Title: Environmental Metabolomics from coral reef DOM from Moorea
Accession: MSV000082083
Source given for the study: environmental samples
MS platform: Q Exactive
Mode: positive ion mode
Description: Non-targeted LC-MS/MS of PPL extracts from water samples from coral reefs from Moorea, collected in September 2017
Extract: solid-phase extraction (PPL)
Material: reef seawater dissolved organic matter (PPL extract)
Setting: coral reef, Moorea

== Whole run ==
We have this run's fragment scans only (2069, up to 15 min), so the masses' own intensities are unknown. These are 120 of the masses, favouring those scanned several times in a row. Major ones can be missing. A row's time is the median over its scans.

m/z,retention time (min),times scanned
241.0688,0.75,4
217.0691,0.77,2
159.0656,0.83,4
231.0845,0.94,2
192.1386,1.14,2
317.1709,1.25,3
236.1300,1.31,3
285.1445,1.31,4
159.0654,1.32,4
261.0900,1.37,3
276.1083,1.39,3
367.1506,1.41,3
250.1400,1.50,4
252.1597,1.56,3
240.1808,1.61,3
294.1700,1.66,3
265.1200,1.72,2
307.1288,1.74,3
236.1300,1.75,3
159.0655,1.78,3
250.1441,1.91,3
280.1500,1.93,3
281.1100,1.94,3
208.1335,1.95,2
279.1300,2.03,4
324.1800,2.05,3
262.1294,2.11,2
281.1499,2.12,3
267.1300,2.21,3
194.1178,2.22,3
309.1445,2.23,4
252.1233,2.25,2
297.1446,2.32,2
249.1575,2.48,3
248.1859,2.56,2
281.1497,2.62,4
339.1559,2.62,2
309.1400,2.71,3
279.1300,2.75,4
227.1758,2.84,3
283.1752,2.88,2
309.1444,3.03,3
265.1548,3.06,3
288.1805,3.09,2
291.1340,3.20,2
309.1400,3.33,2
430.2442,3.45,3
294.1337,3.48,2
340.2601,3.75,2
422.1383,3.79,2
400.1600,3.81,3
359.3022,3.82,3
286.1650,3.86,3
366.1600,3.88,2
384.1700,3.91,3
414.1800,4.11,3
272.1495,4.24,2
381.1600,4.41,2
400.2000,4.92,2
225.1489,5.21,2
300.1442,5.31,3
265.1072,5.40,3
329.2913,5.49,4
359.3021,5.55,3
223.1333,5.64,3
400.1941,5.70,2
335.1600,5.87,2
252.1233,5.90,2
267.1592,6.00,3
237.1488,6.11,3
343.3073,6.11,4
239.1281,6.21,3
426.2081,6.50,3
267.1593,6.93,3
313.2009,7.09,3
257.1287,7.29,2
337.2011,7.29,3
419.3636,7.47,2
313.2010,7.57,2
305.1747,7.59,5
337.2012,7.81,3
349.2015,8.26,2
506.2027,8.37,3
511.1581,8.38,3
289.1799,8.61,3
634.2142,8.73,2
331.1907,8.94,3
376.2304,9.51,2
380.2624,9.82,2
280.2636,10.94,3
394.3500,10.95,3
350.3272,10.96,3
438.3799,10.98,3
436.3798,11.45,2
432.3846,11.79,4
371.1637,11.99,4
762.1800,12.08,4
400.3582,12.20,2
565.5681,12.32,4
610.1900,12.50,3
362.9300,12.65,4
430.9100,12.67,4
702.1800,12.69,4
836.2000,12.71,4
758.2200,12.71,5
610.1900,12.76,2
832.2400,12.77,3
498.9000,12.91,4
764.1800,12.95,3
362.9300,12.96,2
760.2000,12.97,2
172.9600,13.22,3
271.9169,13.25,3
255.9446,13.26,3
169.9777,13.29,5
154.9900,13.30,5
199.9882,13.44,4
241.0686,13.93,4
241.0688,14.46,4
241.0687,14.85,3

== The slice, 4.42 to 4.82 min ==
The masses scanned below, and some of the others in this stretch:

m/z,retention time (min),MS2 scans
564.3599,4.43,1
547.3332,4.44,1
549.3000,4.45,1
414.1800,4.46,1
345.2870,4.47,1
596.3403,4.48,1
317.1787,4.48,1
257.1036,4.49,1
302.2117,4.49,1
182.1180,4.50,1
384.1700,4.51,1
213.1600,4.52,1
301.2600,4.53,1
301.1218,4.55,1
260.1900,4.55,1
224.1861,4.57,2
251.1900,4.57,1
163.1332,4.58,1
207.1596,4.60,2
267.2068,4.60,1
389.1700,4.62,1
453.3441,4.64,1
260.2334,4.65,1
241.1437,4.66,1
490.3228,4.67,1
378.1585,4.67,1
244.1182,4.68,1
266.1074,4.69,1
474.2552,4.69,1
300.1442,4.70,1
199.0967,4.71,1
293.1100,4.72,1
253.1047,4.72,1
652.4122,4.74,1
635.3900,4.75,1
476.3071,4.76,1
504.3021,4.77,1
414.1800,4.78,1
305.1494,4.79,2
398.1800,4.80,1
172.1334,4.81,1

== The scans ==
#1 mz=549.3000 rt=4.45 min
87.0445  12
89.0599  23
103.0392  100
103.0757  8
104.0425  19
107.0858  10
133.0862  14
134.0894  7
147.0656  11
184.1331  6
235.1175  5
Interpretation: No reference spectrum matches. Ranked ion formulas (unconfirmed): C29H45N2O6S+ 0.50. If C29H45N2O6S+: assigned product ions: 235.1175 C10H19O6+, 184.1331 C10H18NO2+, 147.0656 C6H11O4+, 107.0858 C8H11+, 103.0757 C5H11O2+, 103.0392 C4H7O3+, 87.0445 C4H7O2+.

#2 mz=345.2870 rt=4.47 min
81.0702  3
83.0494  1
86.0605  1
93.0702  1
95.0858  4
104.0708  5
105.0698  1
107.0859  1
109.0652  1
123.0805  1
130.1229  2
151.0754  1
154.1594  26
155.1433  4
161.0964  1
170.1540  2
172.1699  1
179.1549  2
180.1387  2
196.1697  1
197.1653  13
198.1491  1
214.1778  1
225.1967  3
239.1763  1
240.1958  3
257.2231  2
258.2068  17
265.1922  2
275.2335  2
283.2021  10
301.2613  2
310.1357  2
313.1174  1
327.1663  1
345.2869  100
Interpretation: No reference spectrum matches. Ranked ion formulas (unconfirmed): C17H37N4O3+ 0.10. By mass alone: 170.1540 C10H20NO+, 155.1433 C10H19O+, 154.1594 C10H20N+, 130.1229 C7H16NO+, 107.0859 C8H11+, 104.0708 C4H10NO2+, 95.0858 C7H11+, 93.0702 C7H9+, 81.0702 C6H9+.

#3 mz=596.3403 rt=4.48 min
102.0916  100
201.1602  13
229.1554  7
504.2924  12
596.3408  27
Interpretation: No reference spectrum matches. Ranked ion formulas (unconfirmed): C26H50N3O12+ 0.10. By mass alone: 102.0916 C5H12NO+.

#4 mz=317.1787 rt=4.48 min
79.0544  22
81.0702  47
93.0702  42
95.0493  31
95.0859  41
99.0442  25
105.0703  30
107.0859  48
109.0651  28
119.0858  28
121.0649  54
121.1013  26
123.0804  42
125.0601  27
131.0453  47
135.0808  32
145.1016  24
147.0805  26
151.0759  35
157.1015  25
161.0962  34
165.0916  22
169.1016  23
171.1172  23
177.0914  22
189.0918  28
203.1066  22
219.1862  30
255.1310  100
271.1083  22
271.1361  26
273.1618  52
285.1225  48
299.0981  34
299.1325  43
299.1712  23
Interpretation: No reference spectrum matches. No formula scored well. Neutral losses: C2H6O to 271.1361. By mass alone: 171.1172 C13H15+, 169.1016 C13H13+, 157.1015 C12H13+, 145.1016 C11H13+, 125.0601 C7H9O2+, 123.0804 C8H11O+, 121.1013 C9H13+, 119.0858 C9H11+, 109.0651 C7H9O+, 107.0859 C8H11+, 105.0703 C8H9+, 99.0442 C5H7O2+, 95.0859 C7H11+, 95.0493 C6H7O+, 93.0702 C7H9+, 81.0702 C6H9+, 79.0544 C6H7+.

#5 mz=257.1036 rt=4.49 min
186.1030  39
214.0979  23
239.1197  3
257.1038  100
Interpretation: [M+H]+ of C13H12N4O2, probably Lumiflavin, Cc1cc2nc3c(O)nc(=O)nc-3n(C)c2cc1C. Likely class: Pteridines and derivatives.
Candidates for C13H12N4O2 [M+H]+, with the chance of each: Lumiflavin, Cc1cc2nc3c(O)nc(=O)nc-3n(C)c2cc1C, p=0.79; not listed, p=0.21
Fragment ions: m/z 257.1038 C13H13N4O2+ (precursor); m/z 214.0979 C12H12N3O+ loss of HNCO; m/z 186.1030 C11H12N3+ loss of C2HNO2

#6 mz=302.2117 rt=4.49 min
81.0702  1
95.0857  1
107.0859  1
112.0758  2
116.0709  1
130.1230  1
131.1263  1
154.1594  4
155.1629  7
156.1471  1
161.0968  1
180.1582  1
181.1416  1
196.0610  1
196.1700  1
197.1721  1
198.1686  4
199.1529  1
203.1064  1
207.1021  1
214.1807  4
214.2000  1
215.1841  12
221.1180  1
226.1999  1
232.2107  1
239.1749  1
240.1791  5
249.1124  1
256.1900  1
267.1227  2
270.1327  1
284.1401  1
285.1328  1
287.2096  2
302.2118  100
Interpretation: Tentative composition C19H28NO2+. Another ion of the same compound would help confirm this.

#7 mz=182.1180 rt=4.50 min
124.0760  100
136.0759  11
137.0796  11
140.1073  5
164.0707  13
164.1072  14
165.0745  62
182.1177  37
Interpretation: Ion C10H16NO2+, likely [M+H]+ of C10H15NO2; structure open.
Fragment ions: m/z 182.1177 C10H16NO2+ (precursor); m/z 164.1072 C10H14NO+ loss of H2O; m/z 140.1073 C8H14NO+ loss of C2H2O; m/z 136.0759 C8H10NO+ loss of C2H6O; m/z 124.0760 C7H10NO+ loss of C3H6O

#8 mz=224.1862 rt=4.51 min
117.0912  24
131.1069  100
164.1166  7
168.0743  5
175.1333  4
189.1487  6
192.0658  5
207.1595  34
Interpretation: Ion C10H26NO4+, likely [M+NH4]+ of C10H22O4; structure open.
Candidates for C10H22O4 [M+NH4]+, with the chance of each: COCC(C)OCC(C)OCC(C)O, p=0.08; 3-[3-(3-methoxypropoxy)propoxy]propan-1-ol, COCCCOCCCOCCCO, p=0.07; 1-[1-(2-methoxypropoxy)propan-2-yloxy]propan-2-ol, COC(C)COCC(C)OCC(C)O, p=0.07; 1-[2-(2-methoxypropoxy)propoxy]propan-2-ol, COC(C)COC(C)COCC(C)O, p=0.03; not listed, p=0.75
Fragment ions: m/z 207.1595 C10H23O4+ loss of NH3; m/z 189.1487 C10H21O3+ loss of H2O + NH3; m/z 175.1333 C9H19O3+; m/z 131.1069 C7H15O2+; m/z 117.0912 C6H13O2+

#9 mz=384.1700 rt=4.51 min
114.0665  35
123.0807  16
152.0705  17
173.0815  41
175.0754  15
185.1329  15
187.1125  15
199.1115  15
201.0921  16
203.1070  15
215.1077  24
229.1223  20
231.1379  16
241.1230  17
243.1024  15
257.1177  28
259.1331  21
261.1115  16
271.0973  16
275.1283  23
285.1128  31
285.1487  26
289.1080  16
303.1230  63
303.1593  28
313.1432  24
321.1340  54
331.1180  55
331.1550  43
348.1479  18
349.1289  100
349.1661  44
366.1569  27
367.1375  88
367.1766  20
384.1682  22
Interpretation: Likely metal adduct ion.

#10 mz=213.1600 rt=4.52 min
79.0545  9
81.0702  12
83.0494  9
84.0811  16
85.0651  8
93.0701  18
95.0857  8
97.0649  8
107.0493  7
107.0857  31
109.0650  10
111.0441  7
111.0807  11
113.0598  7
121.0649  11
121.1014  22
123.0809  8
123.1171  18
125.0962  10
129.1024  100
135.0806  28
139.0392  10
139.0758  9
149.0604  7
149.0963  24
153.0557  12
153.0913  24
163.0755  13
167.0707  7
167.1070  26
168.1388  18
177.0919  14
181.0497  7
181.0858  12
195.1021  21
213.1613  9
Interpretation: Ion C11H21N2O2+, likely [M+H]+ of C11H20N2O2; structure open.
Fragment ions: m/z 213.1613 C11H21N2O2+ (precursor); m/z 168.1388 C10H18NO+ loss of CH3NO; m/z 167.1070 C10H15O2+ loss of CH6N2; m/z 153.0913 C9H13O2+ loss of C2H8N2; m/z 149.0963 C10H13O+; m/z 139.0758 C8H11O2+ loss of C3H10N2; m/z 135.0806 C9H11O+; m/z 129.1024 C6H13N2O+ loss of C5H8O; m/z 125.0962 C8H13O+ loss of C3H8N2O; m/z 123.1171 C9H15+ loss of C2H6N2O2; m/z 123.0809 C8H11O+ loss of C3H10N2O; m/z 121.1014 C9H13+ loss of C2H8N2O2; m/z 121.0649 C8H9O+; m/z 113.0598 C6H9O2+; m/z 111.0807 C7H11O+; m/z 111.0441 C6H7O2+; m/z 109.0650 C7H9O+; m/z 107.0857 C8H11+; m/z 107.0493 C7H7O+; m/z 97.0649 C6H9O+; m/z 95.0857 C7H11+; m/z 93.0701 C7H9+; m/z 85.0651 C5H9O+; m/z 84.0811 C5H10N+; m/z 83.0494 C5H7O+; m/z 81.0702 C6H9+; m/z 79.0545 C6H7+

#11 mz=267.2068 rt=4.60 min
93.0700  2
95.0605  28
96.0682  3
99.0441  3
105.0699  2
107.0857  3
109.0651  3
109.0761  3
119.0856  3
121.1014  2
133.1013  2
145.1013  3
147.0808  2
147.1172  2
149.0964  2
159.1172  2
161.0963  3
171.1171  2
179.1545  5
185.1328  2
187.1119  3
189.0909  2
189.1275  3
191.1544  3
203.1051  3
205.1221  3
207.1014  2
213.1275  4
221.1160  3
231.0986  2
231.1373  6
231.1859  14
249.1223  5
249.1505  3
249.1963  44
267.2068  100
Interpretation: Ion C15H27N2O2+, likely [M+H]+ of C15H26N2O2; structure open.
Fragment ions: m/z 267.2068 C15H27N2O2+ (precursor); m/z 249.1963 C15H25N2O+ loss of H2O; m/z 231.1859 C15H23N2+ loss of 2 H2O; m/z 191.1544 C12H19N2+ loss of C3H8O2; m/z 189.1275 C13H17O+; m/z 185.1328 C14H17+; m/z 179.1545 C11H19N2+ loss of C4H8O2; m/z 171.1171 C13H15+; m/z 159.1172 C12H15+; m/z 149.0964 C10H13O+; m/z 147.1172 C11H15+; m/z 145.1013 C11H13+; m/z 133.1013 C10H13+; m/z 121.1014 C9H13+; m/z 119.0856 C9H11+; m/z 109.0761 C6H9N2+; m/z 109.0651 C7H9O+; m/z 107.0857 C8H11+; m/z 105.0699 C8H9+; m/z 99.0441 C5H7O2+; m/z 95.0605 C5H7N2+; m/z 93.0700 C7H9+

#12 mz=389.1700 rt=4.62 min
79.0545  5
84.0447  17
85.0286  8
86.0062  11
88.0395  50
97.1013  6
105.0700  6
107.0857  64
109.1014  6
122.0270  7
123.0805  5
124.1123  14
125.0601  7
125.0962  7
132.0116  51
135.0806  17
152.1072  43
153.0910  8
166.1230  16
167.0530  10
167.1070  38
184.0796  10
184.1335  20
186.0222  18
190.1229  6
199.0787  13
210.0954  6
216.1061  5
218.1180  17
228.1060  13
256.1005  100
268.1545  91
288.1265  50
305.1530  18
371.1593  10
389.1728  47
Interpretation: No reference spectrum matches. No formula scored well. Neutral losses: H2O to 371.1593. By mass alone: 167.1070 C10H15O2+, 166.1230 C10H16NO+, 152.1072 C9H14NO+, 135.0806 C9H11O+, 125.0962 C8H13O+, 125.0601 C7H9O2+, 124.1123 C8H14N+, 123.0805 C8H11O+, 109.1014 C8H13+, 107.0857 C8H11+, 105.0700 C8H9+, 97.1013 C7H13+, 88.0395 C3H6NO2+, 85.0286 C4H5O2+, 84.0447 C4H6NO+, 79.0545 C6H7+. Commonly read as 84.0447 (glutamate or glutamine fragment), though other structures fit.

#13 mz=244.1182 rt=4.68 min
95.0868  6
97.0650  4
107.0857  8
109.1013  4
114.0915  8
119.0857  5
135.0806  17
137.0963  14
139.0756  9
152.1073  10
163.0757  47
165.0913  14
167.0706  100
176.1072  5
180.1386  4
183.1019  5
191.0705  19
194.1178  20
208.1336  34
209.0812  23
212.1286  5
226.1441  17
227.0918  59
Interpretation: The ion is C11H18NO5+.
Fragment ions: m/z 227.0918 C11H15O5+ loss of NH3; m/z 209.0812 C11H13O4+ loss of H2O + NH3; m/z 191.0705 C11H11O3+ loss of 2 H2O + NH3; m/z 183.1019 C10H15O3+ loss of CH3NO2; m/z 167.0706 C9H11O3+ loss of C2H7NO2; m/z 165.0913 C10H13O2+ loss of CH5NO3; m/z 163.0757 C10H11O2+; m/z 152.1073 C9H14NO+ loss of C2H4O4; m/z 139.0756 C8H11O2+; m/z 137.0963 C9H13O+; m/z 135.0806 C9H11O+; m/z 119.0857 C9H11+; m/z 109.1013 C8H13+; m/z 107.0857 C8H11+; m/z 97.0650 C6H9O+

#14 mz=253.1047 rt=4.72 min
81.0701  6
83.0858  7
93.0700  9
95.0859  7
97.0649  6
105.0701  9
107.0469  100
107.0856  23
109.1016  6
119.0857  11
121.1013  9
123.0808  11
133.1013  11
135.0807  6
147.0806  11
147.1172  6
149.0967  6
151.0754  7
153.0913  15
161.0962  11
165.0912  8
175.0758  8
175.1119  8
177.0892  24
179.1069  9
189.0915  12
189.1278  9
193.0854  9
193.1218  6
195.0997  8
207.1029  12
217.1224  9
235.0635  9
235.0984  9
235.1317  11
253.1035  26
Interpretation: The ion is C11H18NaO5+. Another ion of the same compound would help confirm this.
Fragment ions: m/z 253.1035 C11H18NaO5+ (precursor); m/z 195.0997 C9H16NaO3+ loss of C2H2O2; m/z 193.0854 C11H13O3+; m/z 179.1069 C11H15O2+; m/z 177.0892 C9H14NaO2+ loss of C2H4O3; m/z 175.0758 C11H11O2+; m/z 165.0912 C10H13O2+; m/z 161.0962 C11H13O+; m/z 153.0913 C9H13O2+; m/z 151.0754 C9H11O2+; m/z 149.0967 C10H13O+; m/z 147.0806 C10H11O+; m/z 135.0807 C9H11O+; m/z 133.1013 C10H13+; m/z 123.0808 C8H11O+; m/z 121.1013 C9H13+; m/z 119.0857 C9H11+; m/z 109.1016 C8H13+; m/z 107.0856 C8H11+; m/z 107.0469 C5H8NaO+; m/z 105.0701 C8H9+; m/z 97.0649 C6H9O+; m/z 95.0859 C7H11+; m/z 93.0700 C7H9+; m/z 83.0858 C6H11+; m/z 81.0701 C6H9+

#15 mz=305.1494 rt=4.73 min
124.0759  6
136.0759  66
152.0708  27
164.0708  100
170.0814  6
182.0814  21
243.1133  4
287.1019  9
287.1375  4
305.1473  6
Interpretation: The ion is C16H21N2O4+. Likely class: Pyridines and derivatives.
Fragment ions: m/z 305.1473 C16H21N2O4+ (precursor); m/z 243.1133 C14H15N2O2+ loss of C2H6O2; m/z 182.0814 C9H12NO3+; m/z 170.0814 C8H12NO3+; m/z 164.0708 C9H10NO2+; m/z 152.0708 C8H10NO2+; m/z 136.0759 C8H10NO+; m/z 124.0759 C7H10NO+

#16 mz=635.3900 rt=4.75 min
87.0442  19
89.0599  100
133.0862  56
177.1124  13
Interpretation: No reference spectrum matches. Ranked ion formulas (unconfirmed): C34H55N2O9+ 0.15. By mass alone: 133.0862 C6H13O3+, 89.0599 C4H9O2+, 87.0442 C4H7O2+. Commonly read as 133.0862 (polyethylene glycol unit), 89.0599 (polyethylene glycol unit), though other structures fit.

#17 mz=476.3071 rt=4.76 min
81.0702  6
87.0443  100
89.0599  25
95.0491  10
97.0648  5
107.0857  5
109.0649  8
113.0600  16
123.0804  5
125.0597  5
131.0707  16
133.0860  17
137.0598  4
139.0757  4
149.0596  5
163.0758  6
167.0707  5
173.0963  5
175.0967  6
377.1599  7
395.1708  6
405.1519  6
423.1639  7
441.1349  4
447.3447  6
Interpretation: [M+NH4]+ of C20H42O11; probably decaethylene glycol, OCCOCCOCCOCCOCCOCCOCCOCCOCCOCCO or a near isomer. Likely class: Organooxygen compounds.
Candidates for C20H42O11 [M+NH4]+, with the chance of each: decaethylene glycol, OCCOCCOCCOCCOCCOCCOCCOCCOCCOCCO, p=0.37; not listed, p=0.63
Fragment ions: m/z 175.0967 C8H15O4+; m/z 173.0963 C12H13O+; m/z 167.0707 C9H11O3+; m/z 163.0758 C10H11O2+; m/z 149.0596 C9H9O2+; m/z 139.0757 C8H11O2+; m/z 137.0598 C8H9O2+; m/z 133.0860 C6H13O3+; m/z 131.0707 C6H11O3+; m/z 125.0597 C7H9O2+; m/z 123.0804 C8H11O+; m/z 113.0600 C6H9O2+; m/z 109.0649 C7H9O+; m/z 107.0857 C8H11+; m/z 97.0648 C6H9O+; m/z 95.0491 C6H7O+; m/z 89.0599 C4H9O2+; m/z 87.0443 C4H7O2+; m/z 81.0702 C6H9+

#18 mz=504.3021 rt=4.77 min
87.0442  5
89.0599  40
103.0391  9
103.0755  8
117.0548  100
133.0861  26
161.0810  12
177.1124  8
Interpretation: [M+NH4]+ of C21H42O12, probably COC(=O)COCCOCCOCCOCCOCCOCCOCCOCCOCCO. Likely class: Carboxylic acids and derivatives.
Candidates for C21H42O12 [M+NH4]+, with the chance of each: COC(=O)COCCOCCOCCOCCOCCOCCOCCOCCOCCO, p=0.78; not listed, p=0.22
Fragment ions: m/z 177.1124 C8H17O4+; m/z 161.0810 C7H13O4+; m/z 133.0861 C6H13O3+; m/z 117.0548 C5H9O3+; m/z 103.0755 C5H11O2+; m/z 103.0391 C4H7O3+; m/z 89.0599 C4H9O2+; m/z 87.0442 C4H7O2+

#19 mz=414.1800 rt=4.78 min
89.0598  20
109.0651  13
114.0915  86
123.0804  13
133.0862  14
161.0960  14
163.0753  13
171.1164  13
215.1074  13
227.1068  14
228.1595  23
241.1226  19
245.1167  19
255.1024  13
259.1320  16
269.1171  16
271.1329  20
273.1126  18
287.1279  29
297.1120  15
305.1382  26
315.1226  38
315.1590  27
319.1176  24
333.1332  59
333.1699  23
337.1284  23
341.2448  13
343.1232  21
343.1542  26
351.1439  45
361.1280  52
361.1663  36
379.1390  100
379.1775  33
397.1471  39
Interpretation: Likely metal adduct ion.

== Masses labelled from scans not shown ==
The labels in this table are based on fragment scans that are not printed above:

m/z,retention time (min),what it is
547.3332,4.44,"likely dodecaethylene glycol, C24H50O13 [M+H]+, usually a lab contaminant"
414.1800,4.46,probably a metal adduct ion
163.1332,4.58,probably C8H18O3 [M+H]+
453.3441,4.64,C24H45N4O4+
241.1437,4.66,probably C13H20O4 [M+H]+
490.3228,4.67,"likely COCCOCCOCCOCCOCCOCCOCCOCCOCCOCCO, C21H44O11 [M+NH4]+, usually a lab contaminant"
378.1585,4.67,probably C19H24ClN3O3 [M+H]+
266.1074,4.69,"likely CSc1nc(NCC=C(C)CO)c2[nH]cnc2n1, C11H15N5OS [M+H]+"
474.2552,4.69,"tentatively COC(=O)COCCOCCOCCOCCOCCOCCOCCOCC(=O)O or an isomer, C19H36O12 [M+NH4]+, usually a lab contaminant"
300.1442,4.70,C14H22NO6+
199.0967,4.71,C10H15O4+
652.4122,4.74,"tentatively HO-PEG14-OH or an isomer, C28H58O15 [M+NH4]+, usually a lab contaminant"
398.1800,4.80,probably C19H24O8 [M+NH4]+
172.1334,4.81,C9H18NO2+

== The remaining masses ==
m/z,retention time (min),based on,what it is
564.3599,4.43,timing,"probably [M+NH4]+ of the molecule that gives 547.3332 (likely dodecaethylene glycol), usually a lab contaminant"
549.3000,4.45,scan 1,unknown
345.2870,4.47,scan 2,unknown
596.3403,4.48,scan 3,unknown
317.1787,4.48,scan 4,unknown
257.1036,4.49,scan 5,"likely Lumiflavin, C13H12N4O2 [M+H]+"
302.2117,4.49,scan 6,tentatively C19H28NO2+
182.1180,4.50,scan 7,probably C10H15NO2 [M+H]+
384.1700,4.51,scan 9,probably a metal adduct ion
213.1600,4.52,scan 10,probably C11H20N2O2 [M+H]+
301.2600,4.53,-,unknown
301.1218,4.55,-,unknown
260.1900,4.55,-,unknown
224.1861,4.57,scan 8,probably C10H22O4 [M+NH4]+
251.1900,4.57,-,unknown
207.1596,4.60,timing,probably [M+H]+ of the molecule that gives 224.1861 (C10H22O4)
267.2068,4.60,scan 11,probably C15H26N2O2 [M+H]+
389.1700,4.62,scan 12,unknown
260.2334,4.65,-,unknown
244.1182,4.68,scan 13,C11H18NO5+
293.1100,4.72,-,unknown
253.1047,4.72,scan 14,probably C11H18NaO5+
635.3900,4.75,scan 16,unknown
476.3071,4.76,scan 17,"likely decaethylene glycol or an isomer, C20H42O11 [M+NH4]+, usually a lab contaminant"
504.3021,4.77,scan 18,"likely COC(=O)COCCOCCOCCOCCOCCOCCOCCOCCOCCO, C21H42O12 [M+NH4]+, usually a lab contaminant"
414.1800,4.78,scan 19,probably a metal adduct ion
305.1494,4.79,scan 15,C16H21N2O4+

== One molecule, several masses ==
- At 4.44 min, 2 masses probably come from one molecule, likely dodecaethylene glycol (C24H50O13), usually a lab contaminant: 547.3332 [M+H]+ and 564.3599 [M+NH4]+.
- At 4.57 min, 2 masses probably come from one molecule, C10H22O4: 224.1861 [M+NH4]+ and 207.1596 [M+H]+.